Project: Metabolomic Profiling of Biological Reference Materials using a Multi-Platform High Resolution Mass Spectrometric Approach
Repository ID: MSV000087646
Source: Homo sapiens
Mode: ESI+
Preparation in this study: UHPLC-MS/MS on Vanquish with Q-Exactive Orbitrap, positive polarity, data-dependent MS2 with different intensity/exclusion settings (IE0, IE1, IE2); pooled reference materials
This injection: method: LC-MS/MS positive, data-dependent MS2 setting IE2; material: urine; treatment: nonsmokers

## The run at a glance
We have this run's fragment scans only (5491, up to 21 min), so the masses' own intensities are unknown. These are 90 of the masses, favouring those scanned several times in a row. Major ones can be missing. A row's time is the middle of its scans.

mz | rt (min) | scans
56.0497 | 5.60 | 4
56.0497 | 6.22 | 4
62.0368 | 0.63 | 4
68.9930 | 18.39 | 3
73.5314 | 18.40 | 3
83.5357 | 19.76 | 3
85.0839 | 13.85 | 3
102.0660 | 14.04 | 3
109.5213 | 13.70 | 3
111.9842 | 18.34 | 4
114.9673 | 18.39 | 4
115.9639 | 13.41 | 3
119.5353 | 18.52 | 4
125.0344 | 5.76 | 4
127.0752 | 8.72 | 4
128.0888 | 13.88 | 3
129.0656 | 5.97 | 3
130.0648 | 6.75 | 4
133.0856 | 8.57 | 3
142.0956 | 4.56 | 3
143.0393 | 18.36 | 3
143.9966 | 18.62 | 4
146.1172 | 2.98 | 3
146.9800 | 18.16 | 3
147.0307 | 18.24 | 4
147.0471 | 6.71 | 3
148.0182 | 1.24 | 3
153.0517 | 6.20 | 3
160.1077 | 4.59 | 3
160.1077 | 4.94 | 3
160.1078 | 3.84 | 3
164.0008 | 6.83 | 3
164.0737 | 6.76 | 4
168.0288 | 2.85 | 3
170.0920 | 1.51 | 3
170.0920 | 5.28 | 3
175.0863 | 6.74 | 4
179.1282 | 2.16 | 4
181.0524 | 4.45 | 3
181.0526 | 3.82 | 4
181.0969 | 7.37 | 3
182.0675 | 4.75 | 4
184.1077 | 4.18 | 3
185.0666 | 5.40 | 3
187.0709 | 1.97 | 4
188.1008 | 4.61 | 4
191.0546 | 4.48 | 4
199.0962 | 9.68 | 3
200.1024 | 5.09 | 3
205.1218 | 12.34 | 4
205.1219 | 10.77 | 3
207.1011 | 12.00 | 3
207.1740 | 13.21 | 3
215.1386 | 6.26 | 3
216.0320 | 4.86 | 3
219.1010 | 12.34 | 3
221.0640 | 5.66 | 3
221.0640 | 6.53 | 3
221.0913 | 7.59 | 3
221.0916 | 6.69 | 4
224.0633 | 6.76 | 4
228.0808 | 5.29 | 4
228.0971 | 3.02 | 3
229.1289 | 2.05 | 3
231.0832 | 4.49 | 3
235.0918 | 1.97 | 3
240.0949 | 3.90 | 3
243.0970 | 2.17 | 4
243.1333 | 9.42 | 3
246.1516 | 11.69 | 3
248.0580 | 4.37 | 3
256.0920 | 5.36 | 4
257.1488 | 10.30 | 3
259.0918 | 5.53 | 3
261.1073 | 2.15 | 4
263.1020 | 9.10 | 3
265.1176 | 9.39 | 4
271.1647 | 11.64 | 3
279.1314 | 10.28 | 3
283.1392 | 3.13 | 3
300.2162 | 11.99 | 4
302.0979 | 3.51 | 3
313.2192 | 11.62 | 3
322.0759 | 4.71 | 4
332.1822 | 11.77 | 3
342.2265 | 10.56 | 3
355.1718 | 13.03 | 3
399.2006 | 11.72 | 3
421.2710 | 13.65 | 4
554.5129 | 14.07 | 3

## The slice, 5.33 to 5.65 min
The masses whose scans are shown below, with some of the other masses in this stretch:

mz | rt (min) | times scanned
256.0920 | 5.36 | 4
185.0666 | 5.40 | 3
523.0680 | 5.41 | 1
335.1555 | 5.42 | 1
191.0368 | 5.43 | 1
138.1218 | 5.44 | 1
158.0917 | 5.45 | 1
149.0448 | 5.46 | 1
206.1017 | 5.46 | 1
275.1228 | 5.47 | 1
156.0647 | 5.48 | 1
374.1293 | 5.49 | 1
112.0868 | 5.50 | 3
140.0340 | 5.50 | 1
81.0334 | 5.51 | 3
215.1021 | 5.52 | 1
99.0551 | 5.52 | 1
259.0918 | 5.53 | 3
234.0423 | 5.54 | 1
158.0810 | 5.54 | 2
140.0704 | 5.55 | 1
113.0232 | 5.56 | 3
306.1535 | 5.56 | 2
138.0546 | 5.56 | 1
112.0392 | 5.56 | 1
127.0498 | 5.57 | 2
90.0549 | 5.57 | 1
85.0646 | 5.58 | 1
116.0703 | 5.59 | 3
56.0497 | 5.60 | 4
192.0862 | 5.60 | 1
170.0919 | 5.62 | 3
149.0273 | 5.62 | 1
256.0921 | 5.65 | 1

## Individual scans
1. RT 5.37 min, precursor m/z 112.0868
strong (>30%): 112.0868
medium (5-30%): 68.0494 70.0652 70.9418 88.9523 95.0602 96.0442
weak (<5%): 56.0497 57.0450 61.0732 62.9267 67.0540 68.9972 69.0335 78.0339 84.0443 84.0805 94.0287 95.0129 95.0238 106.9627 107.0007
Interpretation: Ion C5H10N3+, likely [M+H]+ of C5H9N3; structure open.

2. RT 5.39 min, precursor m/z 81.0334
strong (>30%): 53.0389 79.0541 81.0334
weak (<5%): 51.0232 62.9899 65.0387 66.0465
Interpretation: Composition C5H5O+; not identified further.

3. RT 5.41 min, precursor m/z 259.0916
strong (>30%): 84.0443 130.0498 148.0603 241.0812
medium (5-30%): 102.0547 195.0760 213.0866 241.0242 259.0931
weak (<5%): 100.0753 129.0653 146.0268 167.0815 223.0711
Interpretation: Tentatively Glu-glu, NC(CCC(=O)O)C(=O)NC(CCC(=O)O)C(=O)O or a related isomer (C10H16N2O7, [M+H-H2O]+). Class: Carboxylic acids and derivatives.
Fragment ions: 259.0931 C10H15N2O6+ precursor | 241.0812 C10H13N2O5+ (H2O lost) | 213.0866 C9H13N2O4+ (CH2O2 lost) | 195.0760 C9H11N2O3+ (CH2O2 + H2O lost) | 148.0603 C5H10NO4+ | 130.0498 C5H8NO3+ | 102.0547 C4H8NO2+ | 84.0443 C4H6NO+

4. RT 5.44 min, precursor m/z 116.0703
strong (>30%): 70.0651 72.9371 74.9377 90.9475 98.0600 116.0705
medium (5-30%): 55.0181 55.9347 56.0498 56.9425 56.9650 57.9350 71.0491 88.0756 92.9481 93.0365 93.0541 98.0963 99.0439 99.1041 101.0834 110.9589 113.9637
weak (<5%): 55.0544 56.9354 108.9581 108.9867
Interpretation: Composition C5H10NO2+; not identified further.

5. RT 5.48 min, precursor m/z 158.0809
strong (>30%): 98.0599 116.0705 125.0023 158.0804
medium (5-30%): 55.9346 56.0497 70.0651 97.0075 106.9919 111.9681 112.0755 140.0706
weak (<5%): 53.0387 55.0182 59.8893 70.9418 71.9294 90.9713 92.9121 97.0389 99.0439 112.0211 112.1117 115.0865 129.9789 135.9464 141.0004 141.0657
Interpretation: Composition C7H12NO3+; not identified further.
Ranked candidates for C7H11NO3 [M+H]+: N-acetylproline, CC(=O)N1CCCC1C(=O)O (0.16) | 1-acetylpyrrolidine-3-carboxylic acid, CC(=O)N1CCC(C(=O)O)C1 (0.05) | other (0.79)
Fragment ions: 158.0804 C7H12NO3+ precursor | 140.0706 C7H10NO2+ (H2O lost) | 116.0705 C5H10NO2+ (C2H2O lost) | 112.0755 C6H10NO+ (CH2O2 lost) | 98.0599 C5H8NO+ (C2H4O2 lost) | 70.0651 C4H8N+ (C3H4O3 lost) | 56.0497 C3H6N+

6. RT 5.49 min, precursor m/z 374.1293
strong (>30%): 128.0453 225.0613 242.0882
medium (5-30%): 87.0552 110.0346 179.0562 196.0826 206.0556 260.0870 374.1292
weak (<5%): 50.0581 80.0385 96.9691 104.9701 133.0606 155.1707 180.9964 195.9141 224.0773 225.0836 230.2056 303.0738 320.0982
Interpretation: Ion C13H20N5O8+, likely [M+H]+ of C13H19N5O8; structure open. Class: Purine nucleosides.
Ranked candidates for C13H19N5O8 [M+H]+: NC(=O)CC(NC(=O)c1ncn(C2OC(CO)C(O)C2O)c1N)C(=O)O (in silico) (0.20) | Nc1c(C(=O)NC(=O)CC(N)C(=O)O)ncn1C1OC(CO)C(O)C1O (in silico) (0.03) | other (0.77)
Fragment ions: 374.1292 C13H20N5O8+ precursor | 320.0982 C13H14N5O5+ (3 H2O lost) | 260.0870 C9H14N3O6+ | 242.0882 C8H12N5O4+ | 225.0613 C8H9N4O4+ | 206.0556 C9H8N3O3+ | 196.0826 C7H10N5O2+ | 179.0562 C7H7N4O2+ | 128.0453 C4H6N3O2+ | 110.0346 C4H4N3O+ | 87.0552 C3H7N2O+

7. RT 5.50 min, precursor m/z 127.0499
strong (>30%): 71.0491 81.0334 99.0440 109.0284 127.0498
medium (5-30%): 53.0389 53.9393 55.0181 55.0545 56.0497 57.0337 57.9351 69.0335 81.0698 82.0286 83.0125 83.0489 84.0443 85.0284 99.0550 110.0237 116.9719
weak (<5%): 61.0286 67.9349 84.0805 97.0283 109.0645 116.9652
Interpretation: Ion C5H7N2O2+, likely [M+H]+ of C5H6N2O2; structure open.

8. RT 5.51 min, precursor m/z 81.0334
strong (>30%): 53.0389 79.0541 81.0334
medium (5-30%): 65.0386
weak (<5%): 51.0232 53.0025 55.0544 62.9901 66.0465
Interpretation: Composition C5H5O+; not identified further.

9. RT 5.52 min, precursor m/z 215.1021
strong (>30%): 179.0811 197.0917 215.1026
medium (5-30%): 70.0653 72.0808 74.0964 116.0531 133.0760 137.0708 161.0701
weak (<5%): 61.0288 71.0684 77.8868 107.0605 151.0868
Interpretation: Ion C9H15N2O4+, likely [M+H]+ of C9H14N2O4; structure open. Class: Diazines.
Ranked candidates for C9H14N2O4 [M+H]+: 1-(5-methylpyrazin-2-yl)butane-1,2,3,4-tetrol, Cc1cnc(C(O)C(O)C(O)CO)cn1 (0.08) | 1-(6-methylpyrazin-2-yl)butane-1,2,3,4-tetrol, Cc1cncc(C(O)C(O)C(O)CO)n1 (0.07) | OCc1nccnc1CC(O)C(O)CO (in silico) (0.04) | other (0.81)
Fragment ions: 215.1026 C9H15N2O4+ precursor | 197.0917 C9H13N2O3+ (H2O lost) | 179.0811 C9H11N2O2+ (2 H2O lost) | 161.0701 C9H9N2O+ (3 H2O lost) | 151.0868 C8H11N2O+ (CH2O2 + H2O lost) | 137.0708 C7H9N2O+ (C2H6O3 lost) | 133.0760 C8H9N2+ | 107.0605 C6H7N2+ | 74.0964 C4H12N+ | 72.0808 C4H10N+ | 70.0653 C4H8N+ | 61.0288 C2H5O2+

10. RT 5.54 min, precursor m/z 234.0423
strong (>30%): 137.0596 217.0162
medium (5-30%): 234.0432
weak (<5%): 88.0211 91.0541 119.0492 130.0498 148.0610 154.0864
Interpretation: Composition C8H12NO5S+; not identified further. Class: Organic sulfuric acids and derivatives.
Fragment ions: 234.0432 C8H12NO5S+ precursor | 217.0162 C8H9O5S+ (NH3 lost) | 137.0596 C8H9O2+ (H3NO3S lost)

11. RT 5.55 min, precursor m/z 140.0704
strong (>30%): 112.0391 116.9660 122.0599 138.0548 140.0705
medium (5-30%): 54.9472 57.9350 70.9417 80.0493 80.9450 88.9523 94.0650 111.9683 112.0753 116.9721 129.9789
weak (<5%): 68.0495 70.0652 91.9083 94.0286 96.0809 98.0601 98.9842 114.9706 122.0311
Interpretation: Composition C7H10NO2+; not identified further.

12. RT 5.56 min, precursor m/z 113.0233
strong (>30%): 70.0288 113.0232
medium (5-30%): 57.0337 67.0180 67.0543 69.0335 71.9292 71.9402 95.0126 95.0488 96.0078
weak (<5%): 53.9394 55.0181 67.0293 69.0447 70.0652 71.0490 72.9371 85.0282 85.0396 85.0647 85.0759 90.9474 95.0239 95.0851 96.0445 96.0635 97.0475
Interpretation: Composition C5H5O3+; not identified further. This scan alone may not settle the call.

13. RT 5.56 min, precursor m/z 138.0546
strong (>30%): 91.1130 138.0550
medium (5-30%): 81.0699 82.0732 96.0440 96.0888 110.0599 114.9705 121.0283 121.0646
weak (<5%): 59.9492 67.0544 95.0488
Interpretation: Composition C7H8NO2+; not identified further.

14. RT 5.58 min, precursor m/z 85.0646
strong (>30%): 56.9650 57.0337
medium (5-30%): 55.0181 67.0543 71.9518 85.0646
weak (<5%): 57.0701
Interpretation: Ion C5H9O+, likely [M+H]+ of C5H8O; structure open.

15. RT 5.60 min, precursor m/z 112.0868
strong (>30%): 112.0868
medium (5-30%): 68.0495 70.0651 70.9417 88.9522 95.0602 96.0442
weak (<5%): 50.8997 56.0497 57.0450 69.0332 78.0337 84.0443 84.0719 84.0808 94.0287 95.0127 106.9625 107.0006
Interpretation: Ion C5H10N3+, likely [M+H]+ of C5H9N3; structure open.

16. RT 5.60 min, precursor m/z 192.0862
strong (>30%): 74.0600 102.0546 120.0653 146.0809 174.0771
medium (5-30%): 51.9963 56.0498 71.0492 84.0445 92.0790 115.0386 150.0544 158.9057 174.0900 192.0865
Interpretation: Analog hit: 2 -(Butylamido)-4-hydroxybutanoic acid | CCCC(=O)NC(CCO)C(=O)O | [M+H]+ | delta +1.9793 | +O -CH2. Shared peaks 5, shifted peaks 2. So [M+H]+ of C7H13NO5. The link is tentative.
Fragment ions: 192.0865 C7H14NO5+ precursor | 146.0809 C6H12NO3+ (CH2O2 lost) | 120.0653 C4H10NO3+ (C3H4O2 lost) | 102.0546 C4H8NO2+ (C3H6O3 lost) | 84.0445 C4H6NO+ | 74.0600 C3H8NO+ | 71.0492 C4H7O+ | 56.0498 C3H6N+

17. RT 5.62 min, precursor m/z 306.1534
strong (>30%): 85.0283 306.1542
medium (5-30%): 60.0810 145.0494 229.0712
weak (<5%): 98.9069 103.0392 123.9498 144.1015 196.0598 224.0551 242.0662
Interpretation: Probably CAR 6:1;O3, C13H23NO7, as [M+H]+.
Fragment ions: 306.1542 C13H24NO7+ precursor | 229.0712 C10H13O6+ | 145.0494 C6H9O4+ | 144.1015 C7H14NO2+ | 85.0283 C4H5O2+ | 60.0810 C3H10N+

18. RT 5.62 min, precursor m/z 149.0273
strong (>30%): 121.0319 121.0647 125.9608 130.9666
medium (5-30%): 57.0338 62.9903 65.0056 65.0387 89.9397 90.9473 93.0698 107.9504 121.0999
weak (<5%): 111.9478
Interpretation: Mass differences fit CO to 121.0319. By mass alone: 57.0338 C3H5O+.

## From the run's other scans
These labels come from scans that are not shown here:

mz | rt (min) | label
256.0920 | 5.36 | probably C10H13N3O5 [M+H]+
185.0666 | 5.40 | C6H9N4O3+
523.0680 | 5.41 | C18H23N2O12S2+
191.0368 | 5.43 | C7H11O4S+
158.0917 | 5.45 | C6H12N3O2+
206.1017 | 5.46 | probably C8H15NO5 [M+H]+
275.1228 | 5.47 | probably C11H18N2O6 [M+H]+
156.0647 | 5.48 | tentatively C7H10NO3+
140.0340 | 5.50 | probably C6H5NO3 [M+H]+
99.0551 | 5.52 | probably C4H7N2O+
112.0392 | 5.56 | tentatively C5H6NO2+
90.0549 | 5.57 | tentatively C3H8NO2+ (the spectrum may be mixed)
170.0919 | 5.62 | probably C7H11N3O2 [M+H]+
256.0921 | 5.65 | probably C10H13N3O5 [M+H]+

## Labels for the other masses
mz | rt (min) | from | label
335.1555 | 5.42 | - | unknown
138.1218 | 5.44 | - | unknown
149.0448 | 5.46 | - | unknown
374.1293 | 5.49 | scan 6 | probably C13H19N5O8 [M+H]+
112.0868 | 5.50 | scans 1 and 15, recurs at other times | probably C5H9N3 [M+H]+ (perhaps background, or a peak's tail)
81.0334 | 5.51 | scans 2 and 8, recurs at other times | probably C5H5O+ (perhaps background, or a peak's tail)
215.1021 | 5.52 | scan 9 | probably C9H14N2O4 [M+H]+
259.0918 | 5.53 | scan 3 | tentatively Glu-glu or an isomer, C10H16N2O7 [M+H-H2O]+
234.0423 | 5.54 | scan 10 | C8H12NO5S+
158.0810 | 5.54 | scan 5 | C7H12NO3+
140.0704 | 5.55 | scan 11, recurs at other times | probably C7H10NO2+ (perhaps background, or a peak's tail)
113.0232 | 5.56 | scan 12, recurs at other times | probably C5H5O3+ (perhaps background, or a peak's tail)
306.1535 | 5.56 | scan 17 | likely CAR 6:1;O3, C13H23NO7 [M+H]+
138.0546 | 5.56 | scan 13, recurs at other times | probably C7H8NO2+ (perhaps background, or a peak's tail)
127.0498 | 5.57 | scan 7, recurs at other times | probably C5H6N2O2 [M+H]+ (perhaps background, or a peak's tail)
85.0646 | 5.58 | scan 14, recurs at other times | probably C5H8O [M+H]+ (perhaps background, or a peak's tail)
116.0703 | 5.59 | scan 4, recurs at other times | probably C5H10NO2+ (perhaps background, or a peak's tail)
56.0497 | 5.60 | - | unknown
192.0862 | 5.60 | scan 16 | probably C7H13NO5 [M+H]+
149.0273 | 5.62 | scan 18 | unknown